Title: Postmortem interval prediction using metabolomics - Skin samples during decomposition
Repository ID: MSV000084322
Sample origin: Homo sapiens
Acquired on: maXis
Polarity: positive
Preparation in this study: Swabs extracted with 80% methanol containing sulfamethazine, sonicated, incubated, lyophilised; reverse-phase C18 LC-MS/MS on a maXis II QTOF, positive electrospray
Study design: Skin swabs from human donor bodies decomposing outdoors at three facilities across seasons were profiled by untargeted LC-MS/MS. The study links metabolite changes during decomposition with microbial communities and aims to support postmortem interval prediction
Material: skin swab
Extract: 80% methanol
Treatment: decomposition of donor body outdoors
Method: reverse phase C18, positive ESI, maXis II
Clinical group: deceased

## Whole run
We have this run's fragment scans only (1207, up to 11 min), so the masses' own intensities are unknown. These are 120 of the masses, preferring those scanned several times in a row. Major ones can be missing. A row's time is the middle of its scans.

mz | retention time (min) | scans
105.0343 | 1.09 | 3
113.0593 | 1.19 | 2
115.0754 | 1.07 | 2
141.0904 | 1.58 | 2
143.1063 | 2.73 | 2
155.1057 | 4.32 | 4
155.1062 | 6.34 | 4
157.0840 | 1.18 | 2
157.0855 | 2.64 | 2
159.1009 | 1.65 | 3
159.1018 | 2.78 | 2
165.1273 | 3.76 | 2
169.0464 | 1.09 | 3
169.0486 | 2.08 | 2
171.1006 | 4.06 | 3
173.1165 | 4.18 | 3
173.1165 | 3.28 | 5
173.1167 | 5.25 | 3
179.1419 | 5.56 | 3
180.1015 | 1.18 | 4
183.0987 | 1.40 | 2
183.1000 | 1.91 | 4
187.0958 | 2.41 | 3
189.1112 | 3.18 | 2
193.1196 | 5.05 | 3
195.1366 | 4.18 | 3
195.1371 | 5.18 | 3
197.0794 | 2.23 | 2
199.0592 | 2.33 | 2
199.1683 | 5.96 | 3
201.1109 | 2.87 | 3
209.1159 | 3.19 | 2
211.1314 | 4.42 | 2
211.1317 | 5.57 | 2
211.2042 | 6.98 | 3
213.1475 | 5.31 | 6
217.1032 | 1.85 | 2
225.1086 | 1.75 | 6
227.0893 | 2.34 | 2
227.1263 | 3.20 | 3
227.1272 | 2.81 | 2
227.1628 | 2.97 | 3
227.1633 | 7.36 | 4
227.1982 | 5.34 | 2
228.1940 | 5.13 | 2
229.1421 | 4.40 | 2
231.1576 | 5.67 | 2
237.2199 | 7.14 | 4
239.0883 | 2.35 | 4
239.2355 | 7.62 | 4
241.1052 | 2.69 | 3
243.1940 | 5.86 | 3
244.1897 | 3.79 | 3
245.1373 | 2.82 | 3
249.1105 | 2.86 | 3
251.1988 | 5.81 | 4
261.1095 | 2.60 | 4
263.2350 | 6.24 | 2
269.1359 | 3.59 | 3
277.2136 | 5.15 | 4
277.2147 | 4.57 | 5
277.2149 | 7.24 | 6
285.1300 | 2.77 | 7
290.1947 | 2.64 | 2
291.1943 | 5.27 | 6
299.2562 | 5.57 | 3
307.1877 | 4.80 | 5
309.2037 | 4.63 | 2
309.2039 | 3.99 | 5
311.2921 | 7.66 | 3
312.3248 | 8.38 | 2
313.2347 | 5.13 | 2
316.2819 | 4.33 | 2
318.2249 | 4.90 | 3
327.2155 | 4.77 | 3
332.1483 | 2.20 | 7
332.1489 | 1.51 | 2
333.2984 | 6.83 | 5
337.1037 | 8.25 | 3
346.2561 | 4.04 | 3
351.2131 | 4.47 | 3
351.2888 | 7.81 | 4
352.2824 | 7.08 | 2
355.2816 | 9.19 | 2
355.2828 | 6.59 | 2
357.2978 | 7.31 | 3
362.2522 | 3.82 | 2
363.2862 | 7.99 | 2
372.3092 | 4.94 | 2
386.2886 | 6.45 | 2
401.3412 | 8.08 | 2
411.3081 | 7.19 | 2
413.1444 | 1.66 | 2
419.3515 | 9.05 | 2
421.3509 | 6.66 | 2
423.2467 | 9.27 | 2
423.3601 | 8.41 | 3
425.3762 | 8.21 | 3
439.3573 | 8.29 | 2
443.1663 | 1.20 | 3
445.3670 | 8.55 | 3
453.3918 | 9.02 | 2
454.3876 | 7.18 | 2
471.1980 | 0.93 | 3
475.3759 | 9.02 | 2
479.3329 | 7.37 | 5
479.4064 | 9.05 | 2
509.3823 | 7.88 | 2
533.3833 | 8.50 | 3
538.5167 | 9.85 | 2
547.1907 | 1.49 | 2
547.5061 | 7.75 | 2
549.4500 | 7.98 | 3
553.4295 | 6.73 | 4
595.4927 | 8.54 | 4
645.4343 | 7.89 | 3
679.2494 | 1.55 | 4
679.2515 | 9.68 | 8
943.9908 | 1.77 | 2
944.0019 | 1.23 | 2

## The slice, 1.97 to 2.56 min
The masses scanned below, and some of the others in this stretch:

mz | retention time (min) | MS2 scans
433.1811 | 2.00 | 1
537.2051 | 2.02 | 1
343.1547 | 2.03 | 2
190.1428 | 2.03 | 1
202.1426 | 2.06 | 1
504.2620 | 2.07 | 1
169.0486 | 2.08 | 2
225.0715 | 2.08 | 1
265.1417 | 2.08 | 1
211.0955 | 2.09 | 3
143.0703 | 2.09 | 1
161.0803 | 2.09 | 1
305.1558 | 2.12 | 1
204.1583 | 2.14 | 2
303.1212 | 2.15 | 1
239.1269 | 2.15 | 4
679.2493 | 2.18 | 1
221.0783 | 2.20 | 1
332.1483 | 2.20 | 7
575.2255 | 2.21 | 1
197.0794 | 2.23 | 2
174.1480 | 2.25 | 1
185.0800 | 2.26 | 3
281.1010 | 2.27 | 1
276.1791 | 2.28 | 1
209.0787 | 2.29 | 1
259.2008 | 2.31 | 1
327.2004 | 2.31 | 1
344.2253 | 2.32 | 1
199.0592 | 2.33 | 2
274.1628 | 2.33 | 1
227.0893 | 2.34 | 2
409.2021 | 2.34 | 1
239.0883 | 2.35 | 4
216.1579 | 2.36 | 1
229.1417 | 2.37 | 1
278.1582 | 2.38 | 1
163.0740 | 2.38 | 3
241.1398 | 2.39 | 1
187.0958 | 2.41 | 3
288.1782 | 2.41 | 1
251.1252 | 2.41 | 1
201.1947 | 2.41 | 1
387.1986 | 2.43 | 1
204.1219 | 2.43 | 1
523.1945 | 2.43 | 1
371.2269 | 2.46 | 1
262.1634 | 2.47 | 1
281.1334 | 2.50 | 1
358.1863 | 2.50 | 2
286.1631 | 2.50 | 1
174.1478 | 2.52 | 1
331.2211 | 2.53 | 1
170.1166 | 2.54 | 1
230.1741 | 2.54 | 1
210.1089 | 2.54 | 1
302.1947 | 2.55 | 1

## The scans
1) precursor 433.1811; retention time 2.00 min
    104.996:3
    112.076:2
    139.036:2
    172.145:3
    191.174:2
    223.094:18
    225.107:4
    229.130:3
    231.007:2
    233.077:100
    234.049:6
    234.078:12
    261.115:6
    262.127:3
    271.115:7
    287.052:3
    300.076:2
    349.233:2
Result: Candidate ion formulas, none certain: C18H29N2O10+ 0.13. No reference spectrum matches.

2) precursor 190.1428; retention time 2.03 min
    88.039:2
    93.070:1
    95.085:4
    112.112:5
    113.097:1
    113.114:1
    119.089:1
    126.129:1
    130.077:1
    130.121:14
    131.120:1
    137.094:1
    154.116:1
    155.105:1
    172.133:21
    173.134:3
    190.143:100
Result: Ion C9H20NO3+, likely [M+H]+ of C9H19NO3; structure open. Confidence 0.99. Class: Carboxylic acids and derivatives.
Chance of each structure for C9H19NO3 [M+H]+:
  CCCCCC(O)C(N)CC(=O)O (in silico) 0.07
  CCCCC(O)CC(N)CC(=O)O (in silico) 0.03
  something else 0.90
Peaks:
  190.143 = C9H20NO3+ precursor
  172.133 = C9H18NO2+ loss of H2O
  137.094 = C9H13O+ loss of 2 H2O + NH3
  130.121 = C7H16NO+ loss of C2H4O2
  126.129 = C8H16N+ loss of CH2O2 + H2O
  113.097 = C7H13O+ loss of C2H7NO2
  112.112 = C7H14N+ loss of C2H6O3
  95.085 = C7H11+
  88.039 = C3H6NO2+

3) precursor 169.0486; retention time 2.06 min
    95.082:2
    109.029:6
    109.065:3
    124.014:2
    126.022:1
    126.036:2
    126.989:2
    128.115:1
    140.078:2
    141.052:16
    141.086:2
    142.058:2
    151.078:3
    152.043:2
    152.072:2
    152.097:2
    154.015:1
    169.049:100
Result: Ion C8H9O4+, likely [M+H]+ of C8H8O4; structure open.

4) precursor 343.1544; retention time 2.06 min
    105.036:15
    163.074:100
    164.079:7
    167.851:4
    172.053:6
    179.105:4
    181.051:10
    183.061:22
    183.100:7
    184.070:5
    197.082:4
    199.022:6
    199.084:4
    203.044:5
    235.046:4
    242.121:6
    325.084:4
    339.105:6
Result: Tentatively Di(propylene glycol) dibenzoate, CC(COCC(C)OC(=O)c1ccccc1)OC(=O)c1ccccc1 or a related isomer (C20H22O5, [M+H]+). Confidence 0.57.
Chance of each structure for C20H22O5 [M+H]+:
  Di(propylene glycol) dibenzoate, CC(COCC(C)OC(=O)c1ccccc1)OC(=O)c1ccccc1 0.43
  2-(2-benzoyloxypropoxy)propyl benzoate, CC(COC(=O)c1ccccc1)OCC(C)OC(=O)c1ccccc1 0.03
  something else 0.54
Peaks:
  197.082 = C10H13O4+
  183.100 = C10H15O3+
  181.051 = C9H9O4+
  163.074 = C10H11O2+

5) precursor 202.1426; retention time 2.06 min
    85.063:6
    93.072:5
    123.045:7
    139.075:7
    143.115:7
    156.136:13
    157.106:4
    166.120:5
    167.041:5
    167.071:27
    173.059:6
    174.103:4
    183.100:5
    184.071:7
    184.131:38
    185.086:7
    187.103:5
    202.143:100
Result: Ion formula probably C10H20NO3+.

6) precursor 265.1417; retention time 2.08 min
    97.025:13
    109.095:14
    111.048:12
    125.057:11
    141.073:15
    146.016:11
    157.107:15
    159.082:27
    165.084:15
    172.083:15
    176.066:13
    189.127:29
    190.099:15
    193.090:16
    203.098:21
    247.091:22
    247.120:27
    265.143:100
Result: Ion formula probably C15H21O4+. This scan alone may not settle the call. Some main peaks are unassigned, so the spectrum may be mixed.

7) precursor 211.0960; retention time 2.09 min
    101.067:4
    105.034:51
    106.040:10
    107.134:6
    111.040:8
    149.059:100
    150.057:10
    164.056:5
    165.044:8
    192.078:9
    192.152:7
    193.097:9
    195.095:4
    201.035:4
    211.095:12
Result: [M+H]+ of C11H14O4, probably 2-(2-Hydroxyethoxy)ethyl benzoate, O=C(OCCOCCO)c1ccccc1. This scan alone may not settle the call. Confidence 0.76.
Chance of each structure for C11H14O4 [M+H]+:
  2-(2-Hydroxyethoxy)ethyl benzoate, O=C(OCCOCCO)c1ccccc1 0.76
  something else 0.24
Peaks:
  211.095 = C11H15O4+ precursor
  149.059 = C9H9O2+ (piece *CCOC(=O)c1ccccc1)
  105.034 = C7H5O+ benzoyl

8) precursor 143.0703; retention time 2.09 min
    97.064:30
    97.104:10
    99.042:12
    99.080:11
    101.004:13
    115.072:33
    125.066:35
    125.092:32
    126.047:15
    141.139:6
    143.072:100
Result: Ion formula probably C7H11O3+.

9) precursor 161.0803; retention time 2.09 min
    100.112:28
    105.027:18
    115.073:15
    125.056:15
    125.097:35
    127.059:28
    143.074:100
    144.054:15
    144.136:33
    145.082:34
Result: Ion C7H13O4+, likely [M+H]+ of C7H12O4; structure open.

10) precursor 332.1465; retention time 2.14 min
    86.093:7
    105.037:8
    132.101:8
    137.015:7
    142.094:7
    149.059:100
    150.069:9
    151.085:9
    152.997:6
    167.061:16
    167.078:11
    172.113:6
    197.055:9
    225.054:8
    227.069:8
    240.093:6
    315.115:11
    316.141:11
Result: Ion formula probably C18H22NO5+. This scan alone may not settle the call. Confidence 0.89.
Peaks:
  227.069 = C14H11O3+
  172.113 = C12H14N+
  149.059 = C9H9O2+
  132.101 = C6H14NO2+

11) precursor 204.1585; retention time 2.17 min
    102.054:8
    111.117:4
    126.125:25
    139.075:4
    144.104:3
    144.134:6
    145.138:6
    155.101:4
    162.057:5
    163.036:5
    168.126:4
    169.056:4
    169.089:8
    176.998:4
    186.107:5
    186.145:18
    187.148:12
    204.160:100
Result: Ion formula C10H22NO3+; adduct and structure open. This scan alone may not settle the call.

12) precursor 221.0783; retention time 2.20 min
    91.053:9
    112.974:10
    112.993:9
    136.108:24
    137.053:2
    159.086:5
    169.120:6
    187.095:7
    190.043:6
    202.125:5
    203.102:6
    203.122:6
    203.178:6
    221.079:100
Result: Ion formula probably C10H14NaO4+. Another ion of the same compound would help confirm this.

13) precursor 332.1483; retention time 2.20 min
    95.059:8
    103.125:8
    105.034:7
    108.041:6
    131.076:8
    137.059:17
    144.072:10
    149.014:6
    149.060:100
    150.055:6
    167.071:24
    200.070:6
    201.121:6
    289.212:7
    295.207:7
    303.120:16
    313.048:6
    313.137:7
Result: Ion formula probably C18H22NO5+. Confidence 0.83.
Peaks:
  303.120 = C17H19O5+ loss of CH3N
  200.070 = C12H10NO2+
  167.071 = C9H11O3+
  150.055 = C8H8NO2+
  149.060 = C9H9O2+
  137.059 = C8H9O2+
  105.034 = C7H5O+

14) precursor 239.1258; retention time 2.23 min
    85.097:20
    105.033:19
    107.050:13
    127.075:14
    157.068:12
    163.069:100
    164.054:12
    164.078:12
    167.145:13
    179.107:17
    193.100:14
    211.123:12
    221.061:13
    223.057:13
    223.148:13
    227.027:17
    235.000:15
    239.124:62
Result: Precursor loses C2H4O2 to 179.107. No formula scored well. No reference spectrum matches.

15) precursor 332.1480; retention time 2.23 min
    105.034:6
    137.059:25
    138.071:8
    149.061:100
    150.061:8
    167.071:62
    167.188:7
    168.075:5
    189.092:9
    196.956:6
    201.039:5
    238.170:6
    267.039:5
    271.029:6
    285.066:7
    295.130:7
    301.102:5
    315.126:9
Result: Ion formula probably C18H22NO5+. Confidence 0.81.
Peaks:
  315.126 = C18H19O5+ loss of NH3
  189.092 = C12H13O2+
  167.071 = C9H11O3+
  149.061 = C9H9O2+
  137.059 = C8H9O2+
  105.034 = C7H5O+

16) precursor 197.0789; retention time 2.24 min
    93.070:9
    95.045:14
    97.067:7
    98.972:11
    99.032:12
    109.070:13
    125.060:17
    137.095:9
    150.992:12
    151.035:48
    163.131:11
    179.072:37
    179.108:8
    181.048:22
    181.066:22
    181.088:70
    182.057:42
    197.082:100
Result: Ion formula C10H13O4+; adduct and structure open. This scan alone may not settle the call.

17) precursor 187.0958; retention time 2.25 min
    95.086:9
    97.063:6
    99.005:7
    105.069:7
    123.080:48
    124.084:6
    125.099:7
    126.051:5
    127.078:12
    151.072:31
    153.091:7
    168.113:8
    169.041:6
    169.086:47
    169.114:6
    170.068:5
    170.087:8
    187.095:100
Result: Ion C9H15O4+, likely [M+H]+ of C9H14O4; structure open.

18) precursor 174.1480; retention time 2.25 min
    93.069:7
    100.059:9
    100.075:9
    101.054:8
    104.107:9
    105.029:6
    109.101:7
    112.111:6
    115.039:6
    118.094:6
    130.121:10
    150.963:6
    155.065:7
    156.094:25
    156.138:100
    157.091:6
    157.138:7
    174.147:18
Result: Ion C9H20NO2+, likely [M+H]+ of C9H19NO2; structure open. Confidence 0.85.
Peaks:
  156.138 = C9H18NO+ loss of H2O
  130.121 = C7H16NO+ loss of C2H4O
  112.111 = C7H14N+ loss of C2H6O2
  109.101 = C8H13+
  104.107 = C5H14NO+ loss of C4H6O
  100.075 = C5H10NO+ loss of C4H10O
  93.069 = C7H9+

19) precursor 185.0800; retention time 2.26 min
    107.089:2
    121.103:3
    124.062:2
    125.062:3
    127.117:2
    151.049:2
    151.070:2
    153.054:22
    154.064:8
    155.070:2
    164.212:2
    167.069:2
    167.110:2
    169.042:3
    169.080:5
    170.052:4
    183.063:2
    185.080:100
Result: Ion C9H13O4+, likely [M+H]+ of C9H12O4; structure open. Confidence 0.94.
Chance of each structure for C9H12O4 [M+H]+:
  3,4,5-Trimethoxyphenol, COc1cc(O)cc(OC)c1OC 0.09
  2,4,5-trimethoxyphenol, COc1cc(OC)c(OC)cc1O 0.08
  2,4,6-Trimethoxyphenol, COc1cc(OC)c(O)c(OC)c1 0.06
  2,3,5-trimethoxyphenol, COc1cc(O)c(OC)c(OC)c1 0.05
  something else 0.72
Peaks:
  185.080 = C9H13O4+ precursor
  167.069 = C9H11O3+ loss of H2O
  155.070 = C8H11O3+ loss of CH2O
  153.054 = C8H9O3+ loss of CH4O

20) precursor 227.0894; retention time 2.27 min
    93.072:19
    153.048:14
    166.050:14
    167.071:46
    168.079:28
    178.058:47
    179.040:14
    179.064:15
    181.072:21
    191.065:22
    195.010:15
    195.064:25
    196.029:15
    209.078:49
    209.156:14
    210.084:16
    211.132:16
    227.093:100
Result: Ion formula C11H15O5+; adduct and structure open. This scan alone may not settle the call.

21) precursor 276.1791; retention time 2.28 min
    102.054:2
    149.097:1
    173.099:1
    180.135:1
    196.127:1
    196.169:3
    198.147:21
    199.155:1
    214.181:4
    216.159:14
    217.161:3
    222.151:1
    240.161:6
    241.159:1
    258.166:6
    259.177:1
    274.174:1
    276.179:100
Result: Ion C13H26NO5+, likely [M+H]+ of C13H25NO5; structure open. Confidence 0.90.
Peaks:
  276.179 = C13H26NO5+ precursor
  240.161 = C13H22NO3+ loss of 2 H2O
  222.151 = C13H20NO2+ loss of 3 H2O
  216.159 = C11H22NO3+ loss of C2H4O2
  214.181 = C12H24NO2+ loss of CH2O3
  198.147 = C11H20NO2+ loss of C2H6O3
  196.169 = C12H22NO+ loss of CH4O4
  149.097 = C10H13O+
  102.054 = C4H8NO2+

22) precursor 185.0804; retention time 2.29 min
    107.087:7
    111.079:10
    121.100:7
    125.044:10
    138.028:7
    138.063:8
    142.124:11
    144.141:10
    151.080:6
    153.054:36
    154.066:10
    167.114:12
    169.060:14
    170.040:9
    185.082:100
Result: Ion formula C9H13O4+; adduct and structure open. This scan alone may not settle the call.

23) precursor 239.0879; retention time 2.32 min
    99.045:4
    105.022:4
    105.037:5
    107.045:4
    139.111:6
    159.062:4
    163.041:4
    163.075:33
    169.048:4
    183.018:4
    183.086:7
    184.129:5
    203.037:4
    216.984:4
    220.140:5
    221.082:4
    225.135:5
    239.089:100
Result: Ion formula probably C12H15O5+. This scan alone may not settle the call.

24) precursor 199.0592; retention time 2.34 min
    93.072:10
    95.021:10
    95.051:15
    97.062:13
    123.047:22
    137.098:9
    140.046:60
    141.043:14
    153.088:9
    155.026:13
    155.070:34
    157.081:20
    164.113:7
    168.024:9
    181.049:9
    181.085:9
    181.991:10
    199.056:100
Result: Precursor loses H2O to 181.049, CO2 to 155.070. No formula scored well. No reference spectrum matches.

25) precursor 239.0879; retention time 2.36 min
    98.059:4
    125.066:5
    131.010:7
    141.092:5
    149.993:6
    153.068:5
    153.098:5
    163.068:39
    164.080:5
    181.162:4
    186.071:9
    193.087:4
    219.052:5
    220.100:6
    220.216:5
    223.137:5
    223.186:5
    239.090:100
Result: Ion formula probably C12H15O5+. This scan alone may not settle the call.

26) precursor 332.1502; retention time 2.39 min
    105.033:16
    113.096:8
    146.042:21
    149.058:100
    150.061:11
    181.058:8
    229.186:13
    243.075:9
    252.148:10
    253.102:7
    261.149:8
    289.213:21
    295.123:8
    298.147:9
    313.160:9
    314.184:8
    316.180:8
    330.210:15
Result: Ion formula C18H22NO5+; adduct and structure open. This scan alone may not settle the call. Some main peaks are unassigned, so the spectrum may be mixed.

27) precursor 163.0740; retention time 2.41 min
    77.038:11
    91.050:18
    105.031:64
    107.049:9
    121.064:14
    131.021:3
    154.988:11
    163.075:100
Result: Ion formula probably C10H11O2+. This scan alone may not settle the call.

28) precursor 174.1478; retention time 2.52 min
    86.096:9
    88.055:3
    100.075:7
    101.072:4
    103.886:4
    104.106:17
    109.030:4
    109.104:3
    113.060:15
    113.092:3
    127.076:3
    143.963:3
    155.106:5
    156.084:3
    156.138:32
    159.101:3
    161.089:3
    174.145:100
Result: Precursor loses H2O to 156.138. Candidate ion formulas, none certain: C9H20NO2+ 0.82. The first would be C9H19NO2 as [M+H]+. Assuming C9H20NO2+: peaks explained: 156.138 C9H18NO+, 104.106 C5H14NO+, 100.075 C5H10NO+, 86.096 C5H12N+. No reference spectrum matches.

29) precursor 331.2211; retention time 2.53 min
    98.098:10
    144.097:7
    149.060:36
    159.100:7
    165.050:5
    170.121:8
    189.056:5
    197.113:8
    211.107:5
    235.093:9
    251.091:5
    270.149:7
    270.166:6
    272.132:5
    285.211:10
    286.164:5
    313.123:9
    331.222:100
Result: Ion formula probably C16H31N2O5+. The call may need more than this one scan.

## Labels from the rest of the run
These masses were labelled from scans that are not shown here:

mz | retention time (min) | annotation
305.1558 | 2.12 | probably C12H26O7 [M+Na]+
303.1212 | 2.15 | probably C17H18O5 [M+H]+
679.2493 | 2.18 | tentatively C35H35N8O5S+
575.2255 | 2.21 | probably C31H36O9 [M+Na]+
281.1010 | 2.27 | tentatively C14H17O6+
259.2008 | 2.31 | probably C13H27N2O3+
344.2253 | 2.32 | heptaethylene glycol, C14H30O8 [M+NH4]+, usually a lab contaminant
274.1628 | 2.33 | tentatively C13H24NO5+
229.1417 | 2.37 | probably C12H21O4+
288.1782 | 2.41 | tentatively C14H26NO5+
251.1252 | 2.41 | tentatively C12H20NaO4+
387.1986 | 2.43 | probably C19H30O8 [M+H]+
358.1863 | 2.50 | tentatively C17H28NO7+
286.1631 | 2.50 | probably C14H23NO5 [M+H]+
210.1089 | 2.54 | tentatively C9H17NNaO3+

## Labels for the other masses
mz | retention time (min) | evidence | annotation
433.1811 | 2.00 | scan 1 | no label
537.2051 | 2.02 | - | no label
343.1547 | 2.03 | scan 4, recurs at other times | tentatively Di(propylene glycol) dibenzoate or an isomer, C20H22O5 [M+H]+, usually a lab contaminant (perhaps background, or a peak's tail)
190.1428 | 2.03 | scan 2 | probably C9H19NO3 [M+H]+
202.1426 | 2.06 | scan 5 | tentatively C10H20NO3+
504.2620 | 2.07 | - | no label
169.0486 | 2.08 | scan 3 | probably C8H8O4 [M+H]+
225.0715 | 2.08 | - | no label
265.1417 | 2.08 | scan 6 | tentatively C15H21O4+ (the spectrum may be mixed)
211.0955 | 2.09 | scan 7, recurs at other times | likely 2-(2-Hydroxyethoxy)ethyl benzoate, C11H14O4 [M+H]+, usually a lab contaminant (perhaps background, or a peak's tail)
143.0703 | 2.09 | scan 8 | tentatively C7H11O3+
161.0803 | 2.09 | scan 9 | probably C7H12O4 [M+H]+
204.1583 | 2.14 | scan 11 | probably C10H22NO3+
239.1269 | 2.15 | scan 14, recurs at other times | no label (perhaps background, or a peak's tail)
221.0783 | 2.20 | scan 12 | tentatively C10H14NaO4+
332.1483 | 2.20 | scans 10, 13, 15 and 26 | tentatively C18H22NO5+
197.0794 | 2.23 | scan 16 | probably C10H13O4+
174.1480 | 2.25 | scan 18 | probably C9H19NO2 [M+H]+
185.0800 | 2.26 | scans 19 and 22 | probably C9H12O4 [M+H]+
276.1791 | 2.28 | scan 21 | probably C13H25NO5 [M+H]+
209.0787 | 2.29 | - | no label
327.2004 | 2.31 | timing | probably [M+H]+ of the molecule that gives 344.2253 (heptaethylene glycol), usually a lab contaminant
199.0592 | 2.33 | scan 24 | no label
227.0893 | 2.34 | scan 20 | probably C11H15O5+
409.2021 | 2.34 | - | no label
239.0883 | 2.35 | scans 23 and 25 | tentatively C12H15O5+
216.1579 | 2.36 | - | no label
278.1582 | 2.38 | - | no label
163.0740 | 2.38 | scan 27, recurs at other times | tentatively C10H11O2+ (perhaps background, or a peak's tail)
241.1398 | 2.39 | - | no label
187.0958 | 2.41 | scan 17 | probably C9H14O4 [M+H]+
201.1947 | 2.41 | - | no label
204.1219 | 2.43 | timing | probably [M+NH4]+ of the molecule that gives 187.0958 (C9H14O4)
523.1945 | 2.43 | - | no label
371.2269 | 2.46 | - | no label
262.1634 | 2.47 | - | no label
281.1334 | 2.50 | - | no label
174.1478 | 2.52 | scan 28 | no label
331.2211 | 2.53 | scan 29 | tentatively C16H31N2O5+
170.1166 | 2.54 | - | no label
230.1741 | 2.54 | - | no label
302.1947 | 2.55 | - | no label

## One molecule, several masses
- At 2.32 min, 2 masses probably come from one molecule, heptaethylene glycol (C14H30O8), usually a lab contaminant: 344.2253 [M+NH4]+ and 327.2004 [M+H]+.
- At 2.41 min, 2 masses probably come from one molecule, C9H14O4: 187.0958 [M+H]+ and 204.1219 [M+NH4]+.